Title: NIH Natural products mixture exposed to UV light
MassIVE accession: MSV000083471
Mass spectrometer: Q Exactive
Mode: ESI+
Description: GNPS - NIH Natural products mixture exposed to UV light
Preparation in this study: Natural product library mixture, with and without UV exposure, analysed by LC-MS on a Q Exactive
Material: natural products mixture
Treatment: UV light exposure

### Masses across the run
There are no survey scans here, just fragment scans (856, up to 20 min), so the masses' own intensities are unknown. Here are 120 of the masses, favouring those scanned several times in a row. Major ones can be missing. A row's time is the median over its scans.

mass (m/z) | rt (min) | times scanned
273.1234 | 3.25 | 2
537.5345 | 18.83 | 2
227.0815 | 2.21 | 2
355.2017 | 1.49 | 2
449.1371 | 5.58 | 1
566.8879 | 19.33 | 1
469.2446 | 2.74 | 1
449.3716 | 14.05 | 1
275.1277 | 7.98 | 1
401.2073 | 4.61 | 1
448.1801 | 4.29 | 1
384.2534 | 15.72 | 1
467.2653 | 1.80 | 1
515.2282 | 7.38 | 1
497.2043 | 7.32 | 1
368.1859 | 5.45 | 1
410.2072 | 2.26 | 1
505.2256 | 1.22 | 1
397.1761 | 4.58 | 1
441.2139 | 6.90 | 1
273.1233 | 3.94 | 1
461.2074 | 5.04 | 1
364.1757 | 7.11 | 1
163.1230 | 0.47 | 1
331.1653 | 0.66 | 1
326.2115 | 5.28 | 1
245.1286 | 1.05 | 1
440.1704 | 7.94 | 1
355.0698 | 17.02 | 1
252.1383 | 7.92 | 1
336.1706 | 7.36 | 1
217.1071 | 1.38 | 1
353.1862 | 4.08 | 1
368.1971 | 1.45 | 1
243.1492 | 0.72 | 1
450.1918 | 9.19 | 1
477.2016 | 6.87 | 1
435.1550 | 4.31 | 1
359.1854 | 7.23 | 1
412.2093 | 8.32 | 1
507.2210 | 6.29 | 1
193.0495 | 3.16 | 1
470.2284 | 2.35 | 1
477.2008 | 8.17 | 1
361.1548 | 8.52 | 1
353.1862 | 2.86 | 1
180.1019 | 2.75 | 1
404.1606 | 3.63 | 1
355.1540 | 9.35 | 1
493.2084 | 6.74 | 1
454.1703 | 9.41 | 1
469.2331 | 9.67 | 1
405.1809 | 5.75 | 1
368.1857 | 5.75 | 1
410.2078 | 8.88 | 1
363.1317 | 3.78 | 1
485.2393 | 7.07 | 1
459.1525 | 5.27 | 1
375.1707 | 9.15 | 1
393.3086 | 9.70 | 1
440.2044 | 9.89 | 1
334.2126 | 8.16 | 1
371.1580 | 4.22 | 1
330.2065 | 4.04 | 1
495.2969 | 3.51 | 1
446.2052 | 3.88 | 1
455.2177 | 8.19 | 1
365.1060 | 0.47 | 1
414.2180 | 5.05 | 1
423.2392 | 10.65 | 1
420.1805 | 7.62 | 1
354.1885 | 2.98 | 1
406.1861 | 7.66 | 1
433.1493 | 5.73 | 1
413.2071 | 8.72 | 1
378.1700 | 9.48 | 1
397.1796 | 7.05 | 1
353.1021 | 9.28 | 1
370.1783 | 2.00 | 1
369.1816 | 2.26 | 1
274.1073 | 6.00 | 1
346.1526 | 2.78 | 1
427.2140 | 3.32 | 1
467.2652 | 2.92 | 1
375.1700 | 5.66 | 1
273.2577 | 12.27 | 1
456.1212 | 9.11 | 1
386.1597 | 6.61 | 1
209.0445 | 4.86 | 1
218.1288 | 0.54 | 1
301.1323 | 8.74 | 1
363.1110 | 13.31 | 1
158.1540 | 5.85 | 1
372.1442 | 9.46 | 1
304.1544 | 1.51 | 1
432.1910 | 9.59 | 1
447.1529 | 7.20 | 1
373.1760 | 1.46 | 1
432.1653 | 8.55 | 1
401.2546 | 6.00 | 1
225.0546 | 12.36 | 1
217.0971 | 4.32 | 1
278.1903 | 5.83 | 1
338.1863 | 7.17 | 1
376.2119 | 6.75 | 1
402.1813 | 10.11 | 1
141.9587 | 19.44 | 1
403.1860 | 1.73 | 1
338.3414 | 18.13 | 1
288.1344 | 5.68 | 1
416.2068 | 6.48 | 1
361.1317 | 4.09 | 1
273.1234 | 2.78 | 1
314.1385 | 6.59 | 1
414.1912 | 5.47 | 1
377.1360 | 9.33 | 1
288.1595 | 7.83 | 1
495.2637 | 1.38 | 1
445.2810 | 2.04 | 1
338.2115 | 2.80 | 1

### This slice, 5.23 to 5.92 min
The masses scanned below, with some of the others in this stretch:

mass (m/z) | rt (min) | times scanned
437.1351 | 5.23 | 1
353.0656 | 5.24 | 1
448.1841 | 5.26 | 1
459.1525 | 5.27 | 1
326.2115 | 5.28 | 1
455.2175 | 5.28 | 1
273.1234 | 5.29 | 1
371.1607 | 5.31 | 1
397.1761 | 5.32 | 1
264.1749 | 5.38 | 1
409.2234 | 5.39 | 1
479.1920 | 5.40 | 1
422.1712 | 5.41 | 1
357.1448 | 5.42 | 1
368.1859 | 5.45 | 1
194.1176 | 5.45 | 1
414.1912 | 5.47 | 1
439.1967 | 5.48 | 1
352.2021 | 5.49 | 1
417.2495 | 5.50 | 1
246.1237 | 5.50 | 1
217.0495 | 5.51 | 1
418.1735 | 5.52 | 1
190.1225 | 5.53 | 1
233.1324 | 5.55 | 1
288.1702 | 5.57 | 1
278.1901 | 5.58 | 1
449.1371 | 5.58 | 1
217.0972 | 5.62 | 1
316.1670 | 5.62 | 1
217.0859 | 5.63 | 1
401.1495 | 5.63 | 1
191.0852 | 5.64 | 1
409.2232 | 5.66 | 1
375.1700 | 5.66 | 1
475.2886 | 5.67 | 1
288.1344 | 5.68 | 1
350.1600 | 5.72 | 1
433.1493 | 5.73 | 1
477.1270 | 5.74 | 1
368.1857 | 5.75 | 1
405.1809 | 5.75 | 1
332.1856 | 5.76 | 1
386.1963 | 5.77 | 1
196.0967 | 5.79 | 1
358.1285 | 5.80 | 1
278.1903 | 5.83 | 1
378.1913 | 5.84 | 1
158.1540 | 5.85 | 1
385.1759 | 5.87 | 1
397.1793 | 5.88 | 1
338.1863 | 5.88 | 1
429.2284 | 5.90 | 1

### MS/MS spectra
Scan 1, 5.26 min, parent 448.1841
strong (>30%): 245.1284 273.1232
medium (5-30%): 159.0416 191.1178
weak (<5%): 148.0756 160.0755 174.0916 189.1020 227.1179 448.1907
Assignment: Level 2: C23H24F3N3O3 | [M+H]+ | O=C(CCC(=O)N1CC2CC(C1)c1cccc(=O)n1C2)NCc1cccc(C(F)(F)F)c1.
Peak assignments:
273.1232: C15H17N2O3+
245.1284: C14H17N2O2+
227.1179: C14H15N2O+
191.1178: C11H15N2O+
189.1020: C11H13N2O+
160.0755: C10H10NO+
159.0416: C8H6F3+
148.0756: C9H10NO+

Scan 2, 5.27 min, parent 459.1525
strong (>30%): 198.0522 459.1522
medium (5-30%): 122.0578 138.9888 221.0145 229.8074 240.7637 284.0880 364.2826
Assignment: Ion formula probably C24H24N2NaO6+. This ion alone may not settle the call.
Peak assignments:
459.1522: C24H24N2NaO6+ (precursor)
198.0522: C10H9NNaO2+
122.0578: C5H9NNaO+

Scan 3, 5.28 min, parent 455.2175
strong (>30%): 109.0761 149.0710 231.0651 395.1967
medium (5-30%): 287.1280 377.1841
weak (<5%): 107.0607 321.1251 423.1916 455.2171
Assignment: Composition C25H31N2O6+; not identified further.
Peak assignments:
455.2171: C25H31N2O6+ (precursor)
395.1967: C23H27N2O4+
287.1280: C17H19O4+
231.0651: C13H11O4+
149.0710: C8H9N2O+
109.0761: C6H9N2+

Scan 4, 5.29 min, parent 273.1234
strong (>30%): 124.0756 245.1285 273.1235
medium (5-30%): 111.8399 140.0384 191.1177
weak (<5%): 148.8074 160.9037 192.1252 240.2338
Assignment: Ion formula probably C15H17N2O3+.
Peak assignments:
273.1235: C15H17N2O3+ (precursor)
245.1285: C14H17N2O2+
191.1177: C11H15N2O+
124.0756: C7H10NO+

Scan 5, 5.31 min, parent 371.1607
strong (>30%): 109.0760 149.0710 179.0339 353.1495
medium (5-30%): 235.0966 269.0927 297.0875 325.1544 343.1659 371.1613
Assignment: Formula C20H22N2O5 ([M+H]+), rings plus double bonds: 11. No structure assigned.
Peak assignments:
371.1613: C20H23N2O5+ (precursor)
353.1495: C20H21N2O4+
343.1659: C19H23N2O4+
325.1544: C19H21N2O3+
297.0875: C16H13N2O4+
269.0927: C15H13N2O3+
235.0966: C13H15O4+
179.0339: C9H7O4+
149.0710: C8H9N2O+
109.0760: C6H9N2+

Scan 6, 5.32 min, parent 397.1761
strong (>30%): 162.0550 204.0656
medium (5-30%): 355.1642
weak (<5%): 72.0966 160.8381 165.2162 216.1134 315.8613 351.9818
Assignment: Ion C22H25N2O5+, likely [M+H]+ of C22H24N2O5; structure open. Class: Benzoxazines.
Peak assignments:
355.1642: C20H23N2O4+
204.0656: C11H10NO3+
162.0550: C9H8NO2+

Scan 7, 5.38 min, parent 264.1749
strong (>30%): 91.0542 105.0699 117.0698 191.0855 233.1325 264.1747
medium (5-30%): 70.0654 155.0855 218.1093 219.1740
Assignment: Level 2: Nortriptyline | C19H21N | [M+H]+ | CNCCC=C1c2ccccc2CCc2ccccc21. (Benzenoids > Dibenzocycloheptenes).
Peak assignments:
264.1747: C19H22N+ (precursor)
233.1325: C18H17+
218.1093: C17H14+•
191.0855: C15H11+
155.0855: C12H11+
117.0698: C9H9+
105.0699: C8H9+
91.0542: C7H7+ benzyl/tropylium
70.0654: C4H8N+

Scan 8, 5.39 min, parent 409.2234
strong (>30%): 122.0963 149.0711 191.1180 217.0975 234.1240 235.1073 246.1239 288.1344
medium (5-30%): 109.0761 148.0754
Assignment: [M+H]+ of C23H28N4O3; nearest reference Cc1cc(C)cc(NC(=O)CCNC(=O)N2CC3CC(C2)c2cccc(=O)n2C3)c1, or a close isomer. Alternative with the same formula: Cc1ccc(NC(=O)CCNC(=O)N2CC3CC(C2)c2cccc(=O)n2C3)c(C)c1. Compound class: Alkaloids and derivatives / Lupin alkaloids.
Peak assignments:
288.1344: C15H18N3O3+
246.1239: C13H16N3O2+
235.1073: C12H15N2O3+
234.1240: C12H16N3O2+
217.0975: C12H13N2O2+
191.1180: C11H15N2O+
148.0754: C9H10NO+
122.0963: C8H12N+

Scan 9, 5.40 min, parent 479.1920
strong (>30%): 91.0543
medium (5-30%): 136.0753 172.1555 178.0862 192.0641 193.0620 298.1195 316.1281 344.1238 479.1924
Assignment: Low-mass fragments fit 172.1555 C7H18N5+, 136.0753 C8H10NO+, 91.0543 C7H7+. Commonly read as 91.0543 (benzyl or tropylium), though other structures fit.

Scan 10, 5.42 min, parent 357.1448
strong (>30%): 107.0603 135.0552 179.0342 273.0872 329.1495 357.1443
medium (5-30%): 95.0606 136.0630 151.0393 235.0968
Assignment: Formula C19H20N2O5 ([M+H]+), rings plus double bonds: 11. No structure assigned.
Peak assignments:
357.1443: C19H21N2O5+ (precursor)
329.1495: C18H21N2O4+
273.0872: C14H13N2O4+
235.0968: C13H15O4+
179.0342: C9H7O4+
151.0393: C8H7O3+
136.0630: C7H8N2O+•
135.0552: C7H7N2O+
107.0603: C6H7N2+
95.0606: C5H7N2+

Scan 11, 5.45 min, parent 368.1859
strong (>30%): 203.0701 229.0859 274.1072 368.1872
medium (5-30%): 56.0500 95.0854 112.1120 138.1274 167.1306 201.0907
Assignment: Composition C22H26NO4+; not identified further. Class: Coumarins and derivatives.
Peak assignments:
368.1872: C22H26NO4+ (precursor)
274.1072: C15H16NO4+
229.0859: C14H13O3+
203.0701: C12H11O3+
201.0907: C13H13O2+
138.1274: C9H16N+
112.1120: C7H14N+
95.0854: C7H11+
56.0500: C3H6N+

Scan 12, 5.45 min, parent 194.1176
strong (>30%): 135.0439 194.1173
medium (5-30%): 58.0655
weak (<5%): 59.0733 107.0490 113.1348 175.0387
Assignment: Composition C11H16NO2+; not identified further.
Peak assignments:
194.1173: C11H16NO2+ (precursor)
135.0439: C8H7O2+
107.0490: C7H7O+
58.0655: C3H8N+

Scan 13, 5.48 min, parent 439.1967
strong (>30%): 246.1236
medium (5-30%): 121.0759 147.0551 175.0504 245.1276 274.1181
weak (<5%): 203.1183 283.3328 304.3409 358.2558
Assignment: C23H26N4O5, [M+H]+: CC(C)C(NC(=O)N1CC(=O)Nc2ccccc21)C(=O)NC(Cc1ccccc1)C(=O)O or an isomer (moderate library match). Belongs to Carboxylic acids and derivatives.
Peak assignments:
274.1181: C14H16N3O3+
246.1236: C13H16N3O2+
245.1276: C14H17N2O2+
203.1183: C12H15N2O+
175.0504: C9H7N2O2+
147.0551: C8H7N2O+
121.0759: C7H9N2+

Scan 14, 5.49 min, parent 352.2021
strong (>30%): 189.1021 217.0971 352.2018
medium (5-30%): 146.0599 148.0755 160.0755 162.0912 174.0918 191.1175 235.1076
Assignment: [M+H]+ of C21H25N3O2; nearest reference CC(C)c1ccc(NC(=O)N2CC3CC(C2)c2cccc(=O)n2C3)cc1, or a close isomer. (Alkaloids and derivatives / Lupin alkaloids).
Peak assignments:
352.2018: C21H26N3O2+ (precursor)
217.0971: C12H13N2O2+
191.1175: C11H15N2O+
189.1021: C11H13N2O+
174.0918: C11H12NO+
162.0912: C10H12NO+
160.0755: C10H10NO+
148.0755: C9H10NO+
146.0599: C9H8NO+

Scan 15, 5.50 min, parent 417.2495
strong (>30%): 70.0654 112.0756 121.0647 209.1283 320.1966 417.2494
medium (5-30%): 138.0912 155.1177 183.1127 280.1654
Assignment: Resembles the [M+H]+ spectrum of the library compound (COc1ccccc1CNC(=O)C(C)NC(=O)C1CCN(C(=O)C(N)C(C)C)CC1, m/z 419.2653); the precursor differs by -H2. Ion C22H33N4O4+, neutral C22H32N4O4. The scaffold is a hypothesis.
Peak assignments:
417.2494: C22H33N4O4+ (precursor)
320.1966: C17H26N3O3+
280.1654: C14H22N3O3+
209.1283: C11H17N2O2+
183.1127: C9H15N2O2+
155.1177: C8H15N2O+
138.0912: C8H12NO+
121.0647: C8H9O+
112.0756: C6H10NO+

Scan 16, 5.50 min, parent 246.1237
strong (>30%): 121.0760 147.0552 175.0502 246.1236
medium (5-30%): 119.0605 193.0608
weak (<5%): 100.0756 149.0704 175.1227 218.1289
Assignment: Composition C13H16N3O2+; not identified further. Class: Carboxylic acids and derivatives.
Peak assignments:
246.1236: C13H16N3O2+ (precursor)
175.0502: C9H7N2O2+
147.0552: C8H7N2O+
121.0760: C7H9N2+
119.0605: C7H7N2+

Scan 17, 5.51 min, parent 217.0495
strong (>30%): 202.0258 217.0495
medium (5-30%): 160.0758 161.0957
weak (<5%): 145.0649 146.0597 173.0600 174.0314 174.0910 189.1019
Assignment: Ion C12H9O4+, likely [M+H]+ of C12H8O4; structure open.
Possible structures for C12H8O4 [M+H]+ (probability):
4-methoxyfuro[2,3-f]chromen-7-one, COc1cc2oc(=O)ccc2c2occc12: 0.13
Isobergaptene, COc1cc2occc2c2oc(=O)ccc12: 0.08
Bergapten, COc1c2ccoc2cc2oc(=O)ccc12: 0.08
4-methoxyfuro[2,3-h]chromen-2-one, COc1cc(=O)oc2c1ccc1occc12: 0.06
4-methoxyfuro[2,3-g]chromen-6-one, COc1c2ccoc2cc2ccc(=O)oc12: 0.03
none of these: 0.62
Peak assignments:
217.0495: C12H9O4+ (precursor)
202.0258: C11H6O4+•
173.0600: C11H9O2+
145.0649: C10H9O+

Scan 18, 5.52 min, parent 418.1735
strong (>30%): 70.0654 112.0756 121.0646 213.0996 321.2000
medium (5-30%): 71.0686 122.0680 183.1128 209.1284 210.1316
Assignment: Low-mass fragments fit 121.0646 C8H9O+, 112.0756 C6H10NO+, 70.0654 C4H8N+. Commonly read as 70.0654 (proline immonium), though other structures fit.

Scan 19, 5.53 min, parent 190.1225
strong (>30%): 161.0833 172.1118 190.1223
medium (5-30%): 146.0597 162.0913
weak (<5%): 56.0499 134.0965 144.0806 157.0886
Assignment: Ion C12H16NO+, likely [M+H]+ of C12H15NO; structure open.
Possible structures for C12H15NO [M+H]+ (probability):
3,3-diethyl-2,3-dihydro-1H-indol-2-one, CCC1(CC)C(=O)Nc2ccccc21: 0.17
none of these: 0.83
Peak assignments:
190.1223: C12H16NO+ (precursor)
172.1118: C12H14N+
162.0913: C10H12NO+
161.0833: C10H11NO+•
146.0597: C9H8NO+

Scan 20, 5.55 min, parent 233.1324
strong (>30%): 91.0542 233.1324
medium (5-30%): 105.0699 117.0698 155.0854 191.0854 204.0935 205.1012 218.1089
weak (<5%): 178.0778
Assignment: Composition C18H17+; not identified further.
Peak assignments:
233.1324: C18H17+ (precursor)
218.1089: C17H14+•
205.1012: C16H13+
204.0935: C16H12+•
191.0854: C15H11+
155.0854: C12H11+
117.0698: C9H9+
105.0699: C8H9+
91.0542: C7H7+

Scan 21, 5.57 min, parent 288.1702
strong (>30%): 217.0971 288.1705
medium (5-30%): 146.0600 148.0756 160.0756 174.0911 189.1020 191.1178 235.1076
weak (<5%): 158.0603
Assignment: Ion C16H22N3O2+, likely [M+H]+ of C16H21N3O2; structure open. Class: Lupin alkaloids.
Possible structures for C16H21N3O2 [M+H]+ (probability):
O=C(NC1CCC1)N1CC2CC(C1)c1cccc(=O)n1C2 (in silico): 0.17
none of these: 0.83
Peak assignments:
288.1705: C16H22N3O2+ (precursor)
217.0971: C12H13N2O2+
191.1178: C11H15N2O+
189.1020: C11H13N2O+
174.0911: C11H12NO+
160.0756: C10H10NO+
158.0603: C10H8NO+
148.0756: C9H10NO+
146.0600: C9H8NO+

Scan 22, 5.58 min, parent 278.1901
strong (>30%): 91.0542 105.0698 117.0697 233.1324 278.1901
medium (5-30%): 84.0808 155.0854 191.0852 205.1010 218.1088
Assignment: Amitriptyline, C20H23N, [M+H]+, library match (level 2). SMILES CN(C)CCC=C1c2ccccc2CCc2ccccc21. (Benzenoids / Dibenzocycloheptenes).
Peak assignments:
278.1901: C20H24N+ (precursor)
233.1324: C18H17+
218.1088: C17H14+•
205.1010: C16H13+
191.0852: C15H11+
155.0854: C12H11+
117.0697: C9H9+
105.0698: C8H9+
91.0542: C7H7+ benzyl/tropylium
84.0808: C5H10N+

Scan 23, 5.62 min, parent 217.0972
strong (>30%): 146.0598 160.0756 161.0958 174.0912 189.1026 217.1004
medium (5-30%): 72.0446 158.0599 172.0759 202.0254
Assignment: Precursor loses CO to 189.1026, HNCO to 174.0912, CH3NO to 172.0759. Tentative formulas, best first: C12H13N2O2+ 0.89. If right, neutral C12H12N2O2, [M+H]+. If C12H13N2O2+: peaks explained: 189.1026 C11H13N2O+, 174.0912 C11H12NO+, 172.0759 C11H10NO+, 161.0958 C11H13O+, 160.0756 C10H10NO+, 158.0599 C10H8NO+, 146.0598 C9H8NO+, 72.0446 C3H6NO+. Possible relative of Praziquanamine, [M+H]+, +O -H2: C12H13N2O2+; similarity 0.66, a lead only.

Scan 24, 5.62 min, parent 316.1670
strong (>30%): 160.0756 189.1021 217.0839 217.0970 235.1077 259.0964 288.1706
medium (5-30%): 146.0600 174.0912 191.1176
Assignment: Tentatively CC(C)C(NC(=O)N1CC2CC(C1)c1cccc(=O)n1C2)C(=O)O or a related isomer (C17H23N3O4, [M+H-H2O]+). Class: Lupin alkaloids.
Possible structures for C17H23N3O4 [M+H-H2O]+ (probability):
CC(C)C(NC(=O)N1CC2CC(C1)c1cccc(=O)n1C2)C(=O)O: 0.45
none of these: 0.55
Peak assignments:
288.1706: C16H22N3O2+
235.1077: C12H15N2O3+
217.0970: C12H13N2O2+
217.0839: C11H11N3O2+•
191.1176: C11H15N2O+
189.1021: C11H13N2O+
174.0912: C11H12NO+
160.0756: C10H10NO+
146.0600: C9H8NO+

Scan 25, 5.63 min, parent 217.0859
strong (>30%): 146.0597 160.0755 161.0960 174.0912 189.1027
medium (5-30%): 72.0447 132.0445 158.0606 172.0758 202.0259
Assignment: Composition C13H13O3+; not identified further. This scan alone may not settle the call. Much of the strong signal is not assigned to this ion.

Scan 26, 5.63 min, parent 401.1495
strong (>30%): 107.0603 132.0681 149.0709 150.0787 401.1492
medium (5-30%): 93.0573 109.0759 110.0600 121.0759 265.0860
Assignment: [M+H]+ of C24H20N2O4. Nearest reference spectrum 2-((8-methyl-2-oxo-4-phenyl-2H-chromen-7-yl)oxy)-N-(pyridin-2-ylmethyl)acetamide, Cc1c(OCC(=O)NCc2ccccn2)ccc2c(-c3ccccc3)cc(=O)oc12; the fit is partial, so an isomer is as likely. Class: Phenylpropanoids and polyketides > Neoflavonoids.
Peak assignments:
401.1492: C24H21N2O4+ (precursor)
265.0860: C17H13O3+
150.0787: C8H10N2O+•
149.0709: C8H9N2O+
132.0681: C8H8N2+•
121.0759: C7H9N2+
109.0759: C6H9N2+
107.0603: C6H7N2+

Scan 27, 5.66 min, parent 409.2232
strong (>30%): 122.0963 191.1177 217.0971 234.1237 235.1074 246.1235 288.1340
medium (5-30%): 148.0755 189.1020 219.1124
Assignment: Ion C23H29N4O3+, likely [M+H]+ of C23H28N4O3; structure open. Class: Lupin alkaloids.
Possible structures for C23H28N4O3 [M+H]+ (probability):
Cc1ccc(NC(=O)CCNC(=O)N2CC3CC(C2)c2cccc(=O)n2C3)c(C)c1: 0.06
Cc1ccc(C)c(NC(=O)CCNC(=O)N2CC3CC(C2)c2cccc(=O)n2C3)c1: 0.04
none of these: 0.90
Peak assignments:
288.1340: C15H18N3O3+
246.1235: C13H16N3O2+
235.1074: C12H15N2O3+
234.1237: C12H16N3O2+
219.1124: C12H15N2O2+
217.0971: C12H13N2O2+
191.1177: C11H15N2O+
189.1020: C11H13N2O+
148.0755: C9H10NO+
122.0963: C8H12N+

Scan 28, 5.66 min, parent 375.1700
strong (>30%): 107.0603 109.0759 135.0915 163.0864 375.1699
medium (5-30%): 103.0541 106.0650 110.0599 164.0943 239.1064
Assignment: Ion C23H23N2O3+, likely [M+H]+ of C23H22N2O3; structure open.
Peak assignments:
375.1699: C23H23N2O3+ (precursor)
239.1064: C16H15O2+
164.0943: C9H12N2O+•
163.0864: C9H11N2O+
135.0915: C8H11N2+
110.0599: C6H8NO+
109.0759: C6H9N2+
107.0603: C6H7N2+
106.0650: C7H8N+
103.0541: C8H7+

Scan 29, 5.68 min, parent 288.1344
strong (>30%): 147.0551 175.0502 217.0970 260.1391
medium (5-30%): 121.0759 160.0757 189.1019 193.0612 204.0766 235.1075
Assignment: Precursor loses CO to 260.1391. Tentative formulas, best first: C15H18N3O3+ 0.90. If right, neutral C15H17N3O3, [M+H]+. If C15H18N3O3+: assigned ions: 260.1391 C14H18N3O2+, 235.1075 C12H15N2O3+, 217.0970 C12H13N2O2+, 204.0766 C10H10N3O2+, 193.0612 C9H9N2O3+, 189.1019 C11H13N2O+, 175.0502 C9H7N2O2+, 160.0757 C10H10NO+, 147.0551 C8H7N2O+, 121.0759 C7H9N2+.

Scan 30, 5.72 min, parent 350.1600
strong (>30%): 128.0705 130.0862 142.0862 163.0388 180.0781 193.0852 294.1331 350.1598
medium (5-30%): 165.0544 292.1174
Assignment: Ion formula probably C18H24NO6+.
Peak assignments:
350.1598: C18H24NO6+ (precursor)
294.1331: C15H20NO5+
292.1174: C15H18NO5+
193.0852: C11H13O3+
180.0781: C10H12O3+•
165.0544: C9H9O3+
163.0388: C9H7O3+
142.0862: C7H12NO2+
130.0862: C6H12NO2+
128.0705: C6H10NO2+

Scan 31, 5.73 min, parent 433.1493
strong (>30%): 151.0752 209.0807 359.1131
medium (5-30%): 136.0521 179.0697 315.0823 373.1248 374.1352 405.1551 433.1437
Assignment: Ion formula probably C22H25O9+.
Peak assignments:
405.1551: C21H25O8+
359.1131: C19H19O7+
209.0807: C11H13O4+
179.0697: C10H11O3+
151.0752: C9H11O2+

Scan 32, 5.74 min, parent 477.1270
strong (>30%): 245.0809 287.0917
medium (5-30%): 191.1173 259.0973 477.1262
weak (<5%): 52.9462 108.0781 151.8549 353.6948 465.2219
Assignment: Tentative formulas, best first: C23H22N2NaO8+ 0.52. If right, neutral C23H22N2O8, [M+Na]+. If C23H22N2NaO8+: assigned product ions: 287.0917 C16H15O5+, 259.0973 C15H15O4+, 245.0809 C14H13O4+, 191.1173 C11H15N2O+.

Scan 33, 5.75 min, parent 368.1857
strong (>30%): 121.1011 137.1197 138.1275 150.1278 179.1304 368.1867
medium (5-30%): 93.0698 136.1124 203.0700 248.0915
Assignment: Composition C22H26NO4+; not identified further. Class: Coumarins and derivatives.
Peak assignments:
368.1867: C22H26NO4+ (precursor)
248.0915: C13H14NO4+
203.0700: C12H11O3+
179.1304: C11H17NO+•
150.1278: C10H16N+
138.1275: C9H16N+
136.1124: C9H14N+
121.1011: C9H13+
93.0698: C7H9+

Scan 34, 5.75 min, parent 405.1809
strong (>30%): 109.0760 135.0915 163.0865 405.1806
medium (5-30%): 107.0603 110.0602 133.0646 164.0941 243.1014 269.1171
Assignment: Ion C24H25N2O4+, likely [M+H]+ of C24H24N2O4; structure open.
Peak assignments:
405.1806: C24H25N2O4+ (precursor)
269.1171: C17H17O3+
243.1014: C15H15O3+
164.0941: C9H12N2O+•
163.0865: C9H11N2O+
135.0915: C8H11N2+
133.0646: C9H9O+
110.0602: C6H8NO+
109.0760: C6H9N2+
107.0603: C6H7N2+

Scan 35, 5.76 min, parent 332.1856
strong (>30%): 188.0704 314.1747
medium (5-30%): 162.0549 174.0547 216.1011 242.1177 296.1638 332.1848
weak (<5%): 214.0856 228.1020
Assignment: Composition C19H26NO4+; not identified further. Class: Quinolines and derivatives.
Peak assignments:
332.1848: C19H26NO4+ (precursor)
314.1747: C19H24NO3+
296.1638: C19H22NO2+
242.1177: C15H16NO2+
228.1020: C14H14NO2+
216.1011: C13H14NO2+
188.0704: C11H10NO2+
174.0547: C10H8NO2+
162.0549: C9H8NO2+

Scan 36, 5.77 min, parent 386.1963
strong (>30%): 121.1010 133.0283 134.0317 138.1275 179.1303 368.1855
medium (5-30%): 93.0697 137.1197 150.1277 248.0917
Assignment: [M+H]+ of C22H27NO5; probably Cc1c(C)c2ccc(OCC(=O)N3CCC4(O)CCCCC4C3)cc2oc1=O or a near isomer. Class: Coumarins and derivatives.
Peak assignments:
368.1855: C22H26NO4+
248.0917: C13H14NO4+
179.1303: C11H17NO+•
150.1277: C10H16N+
138.1275: C9H16N+
133.0283: C8H5O2+
121.1010: C9H13+
93.0697: C7H9+

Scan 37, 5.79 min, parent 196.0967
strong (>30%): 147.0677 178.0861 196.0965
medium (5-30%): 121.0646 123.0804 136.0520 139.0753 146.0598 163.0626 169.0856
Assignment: Composition C10H14NO3+; not identified further.
Possible structures for C10H13NO3 [M+H]+ (probability):
COc1cc(C=NO)c(OC)cc1C: 0.14
(2,4,6-trimethoxyphenyl)methanimine, COc1cc(OC)c(C=N)c(OC)c1: 0.04
COc1cc2c(cc1OC)C(O)NC2 (in silico): 0.03
none of these: 0.79
Peak assignments:
196.0965: C10H14NO3+ (precursor)
178.0861: C10H12NO2+
169.0856: C9H13O3+
163.0626: C9H9NO2+•
147.0677: C9H9NO+•
146.0598: C9H8NO+
139.0753: C8H11O2+
123.0804: C8H11O+
121.0646: C8H9O+

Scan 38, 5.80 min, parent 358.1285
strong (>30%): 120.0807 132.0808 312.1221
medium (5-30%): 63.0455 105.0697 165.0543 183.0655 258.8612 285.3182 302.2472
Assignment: Tentatively CC(=O)Oc1ccc(OCC(=O)NC(Cc2ccccc2)C(=O)O)cc1 or a related isomer (C19H19NO6, [M+H]+). Class: Carboxylic acids and derivatives.
Possible structures for C19H19NO6 [M+H]+ (probability):
CC(=O)Oc1ccc(OCC(=O)NC(Cc2ccccc2)C(=O)O)cc1: 0.24
COC(=O)c1ccc(OCC(=O)NC(Cc2ccccc2)C(=O)O)cc1 (in silico): 0.04
O=C(O)Cc1ccc(OCC(=O)NC(Cc2ccccc2)C(=O)O)cc1 (in silico): 0.03
none of these: 0.69
Peak assignments:
312.1221: C18H18NO4+
183.0655: C9H11O4+
165.0543: C9H9O3+
132.0808: C9H10N+
120.0807: C8H10N+
105.0697: C8H9+

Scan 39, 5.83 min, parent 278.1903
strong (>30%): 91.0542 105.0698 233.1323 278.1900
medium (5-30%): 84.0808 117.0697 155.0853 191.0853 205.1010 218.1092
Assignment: Putatively Amitriptyline (C20H23N, [M+H]+): CN(C)CCC=C1c2ccccc2CCc2ccccc21. (Benzenoids > Dibenzocycloheptenes).
Peak assignments:
278.1900: C20H24N+ (precursor)
233.1323: C18H17+
218.1092: C17H14+•
205.1010: C16H13+
191.0853: C15H11+
155.0853: C12H11+
117.0697: C9H9+
105.0698: C8H9+
91.0542: C7H7+ benzyl/tropylium
84.0808: C5H10N+

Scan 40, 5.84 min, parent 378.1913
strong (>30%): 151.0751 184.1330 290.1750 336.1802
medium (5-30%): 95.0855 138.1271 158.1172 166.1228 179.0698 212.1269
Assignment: Ion C20H28NO6+, likely [M+H]+ of C20H27NO6; structure open.
Peak assignments:
336.1802: C18H26NO5+
290.1750: C17H24NO3+
184.1330: C10H18NO2+
179.0698: C10H11O3+
166.1228: C10H16NO+
158.1172: C8H16NO2+
151.0751: C9H11O2+
138.1271: C9H16N+
95.0855: C7H11+

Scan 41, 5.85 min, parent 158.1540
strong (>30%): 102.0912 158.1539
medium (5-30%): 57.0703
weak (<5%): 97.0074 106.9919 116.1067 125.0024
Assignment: Ion C9H20NO+, likely [M+H]+ of C9H19NO; structure open.
Peak assignments:
158.1539: C9H20NO+ (precursor)
102.0912: C5H12NO+
57.0703: C4H9+

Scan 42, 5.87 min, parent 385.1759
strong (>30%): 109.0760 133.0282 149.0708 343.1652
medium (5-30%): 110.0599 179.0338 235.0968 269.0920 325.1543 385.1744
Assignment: Ion C21H25N2O5+, likely [M+H]+ of C21H24N2O5; structure open.
Peak assignments:
385.1744: C21H25N2O5+ (precursor)
343.1652: C19H23N2O4+
325.1543: C19H21N2O3+
269.0920: C15H13N2O3+
235.0968: C13H15O4+
179.0338: C9H7O4+
149.0708: C8H9N2O+
133.0282: C8H5O2+
110.0599: C6H8NO+
109.0760: C6H9N2+

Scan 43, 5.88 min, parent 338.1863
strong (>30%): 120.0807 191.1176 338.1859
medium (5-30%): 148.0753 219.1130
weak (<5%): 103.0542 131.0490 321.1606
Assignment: [M+H]+ of C20H23N3O2; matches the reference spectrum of NC(Cc1ccccc1)C(=O)N1CC2CC(C1)c1cccc(=O)n1C2. Class: Alkaloids and derivatives > Lupin alkaloids.
Peak assignments:
338.1859: C20H24N3O2+ (precursor)
321.1606: C20H21N2O2+
219.1130: C12H15N2O2+
191.1176: C11H15N2O+
148.0753: C9H10NO+
131.0490: C9H7O+
120.0807: C8H10N+ phenylalanine immonium
103.0542: C8H7+

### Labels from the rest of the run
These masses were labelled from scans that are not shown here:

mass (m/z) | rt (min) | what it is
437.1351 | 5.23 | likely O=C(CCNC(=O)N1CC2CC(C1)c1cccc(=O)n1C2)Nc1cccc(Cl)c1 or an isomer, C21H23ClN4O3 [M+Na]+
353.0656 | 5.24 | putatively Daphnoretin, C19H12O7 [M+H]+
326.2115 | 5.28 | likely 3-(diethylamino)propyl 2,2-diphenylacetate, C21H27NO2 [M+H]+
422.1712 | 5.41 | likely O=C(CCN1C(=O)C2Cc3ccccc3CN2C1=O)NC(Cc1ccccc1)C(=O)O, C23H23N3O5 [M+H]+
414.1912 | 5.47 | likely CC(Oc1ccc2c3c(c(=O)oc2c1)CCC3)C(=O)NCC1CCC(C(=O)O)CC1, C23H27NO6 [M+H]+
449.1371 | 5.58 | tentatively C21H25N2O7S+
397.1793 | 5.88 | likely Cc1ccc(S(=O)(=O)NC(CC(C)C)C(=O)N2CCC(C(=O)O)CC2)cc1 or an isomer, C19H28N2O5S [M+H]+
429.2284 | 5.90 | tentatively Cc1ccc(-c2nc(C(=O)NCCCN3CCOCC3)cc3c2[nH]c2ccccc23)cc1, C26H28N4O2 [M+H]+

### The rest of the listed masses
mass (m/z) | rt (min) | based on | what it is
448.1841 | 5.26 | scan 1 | putatively O=C(CCC(=O)N1CC2CC(C1)c1cccc(=O)n1C2)NCc1cccc(C(F)(F)F)c1, C23H24F3N3O3 [M+H]+
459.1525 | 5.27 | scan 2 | tentatively C24H24N2NaO6+
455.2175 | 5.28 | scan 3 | C25H31N2O6+
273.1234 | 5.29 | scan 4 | tentatively C15H17N2O3+
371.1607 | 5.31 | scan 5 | probably C20H22N2O5 [M+H]+
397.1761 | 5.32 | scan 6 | probably C22H24N2O5 [M+H]+
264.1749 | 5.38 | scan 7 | putatively Nortriptyline, C19H21N [M+H]+
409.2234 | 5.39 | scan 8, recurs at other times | tentatively Cc1cc(C)cc(NC(=O)CCNC(=O)N2CC3CC(C2)c2cccc(=O)n2C3)c1 or an isomer, C23H28N4O3 [M+H]+ (perhaps background, or a peak's tail)
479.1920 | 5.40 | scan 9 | unassigned
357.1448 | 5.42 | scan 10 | probably C19H20N2O5 [M+H]+
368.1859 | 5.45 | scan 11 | C22H26NO4+
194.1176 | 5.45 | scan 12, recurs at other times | C11H16NO2+ (perhaps background, or a peak's tail)
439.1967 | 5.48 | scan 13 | tentatively CC(C)C(NC(=O)N1CC(=O)Nc2ccccc21)C(=O)NC(Cc1ccccc1)C(=O)O or an isomer, C23H26N4O5 [M+H]+
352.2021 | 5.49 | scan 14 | tentatively CC(C)c1ccc(NC(=O)N2CC3CC(C2)c2cccc(=O)n2C3)cc1 or an isomer, C21H25N3O2 [M+H]+
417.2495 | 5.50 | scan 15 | probably C22H32N4O4 [M+H]+
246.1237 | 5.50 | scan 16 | C13H16N3O2+
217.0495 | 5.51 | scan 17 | probably C12H8O4 [M+H]+
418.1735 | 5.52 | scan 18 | unassigned
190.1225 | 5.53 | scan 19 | probably C12H15NO [M+H]+
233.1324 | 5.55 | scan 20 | C18H17+
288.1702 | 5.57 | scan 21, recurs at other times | probably C16H21N3O2 [M+H]+ (perhaps background, or a peak's tail)
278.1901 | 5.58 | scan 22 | putatively Amitriptyline, C20H23N [M+H]+
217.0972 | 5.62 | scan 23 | unassigned
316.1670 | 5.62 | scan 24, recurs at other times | tentatively CC(C)C(NC(=O)N1CC2CC(C1)c1cccc(=O)n1C2)C(=O)O or an isomer, C17H23N3O4 [M+H-H2O]+ (perhaps background, or a peak's tail)
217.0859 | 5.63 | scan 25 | probably C13H13O3+ (the spectrum may be mixed)
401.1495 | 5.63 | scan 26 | tentatively 2-((8-methyl-2-oxo-4-phenyl-2H-chromen-7-yl)oxy)-N-(pyridin-2-ylmethyl)acetamide or an isomer, C24H20N2O4 [M+H]+
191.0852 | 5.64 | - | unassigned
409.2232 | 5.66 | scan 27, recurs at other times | probably C23H28N4O3 [M+H]+ (perhaps background, or a peak's tail)
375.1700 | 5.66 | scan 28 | probably C23H22N2O3 [M+H]+
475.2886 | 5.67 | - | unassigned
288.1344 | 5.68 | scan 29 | unassigned
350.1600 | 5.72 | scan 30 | tentatively C18H24NO6+
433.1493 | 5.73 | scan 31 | tentatively C22H25O9+
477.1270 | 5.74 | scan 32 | unassigned
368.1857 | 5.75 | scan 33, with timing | probably [M+H-H2O]+ of the molecule that gives 386.1963 (C22H27NO5)
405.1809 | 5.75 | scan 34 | probably C24H24N2O4 [M+H]+
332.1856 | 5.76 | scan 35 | C19H26NO4+
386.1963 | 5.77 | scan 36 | likely Cc1c(C)c2ccc(OCC(=O)N3CCC4(O)CCCCC4C3)cc2oc1=O or an isomer, C22H27NO5 [M+H]+
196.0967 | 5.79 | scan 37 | C10H14NO3+
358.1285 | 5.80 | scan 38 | tentatively CC(=O)Oc1ccc(OCC(=O)NC(Cc2ccccc2)C(=O)O)cc1 or an isomer, C19H19NO6 [M+H]+
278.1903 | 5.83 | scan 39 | putatively Amitriptyline, C20H23N [M+H]+
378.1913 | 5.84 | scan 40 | probably C20H27NO6 [M+H]+
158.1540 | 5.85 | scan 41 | probably C9H19NO [M+H]+
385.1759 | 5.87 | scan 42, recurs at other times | probably C21H24N2O5 [M+H]+ (perhaps background, or a peak's tail)
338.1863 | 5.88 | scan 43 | putatively NC(Cc1ccccc1)C(=O)N1CC2CC(C1)c1cccc(=O)n1C2, C20H23N3O2 [M+H]+

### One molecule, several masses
- At 5.77 min, 2 masses probably come from one molecule, likely Cc1c(C)c2ccc(OCC(=O)N3CCC4(O)CCCCC4C3)cc2oc1=O or an isomer (C22H27NO5): 386.1963 [M+H]+ and 368.1857 [M+H-H2O]+.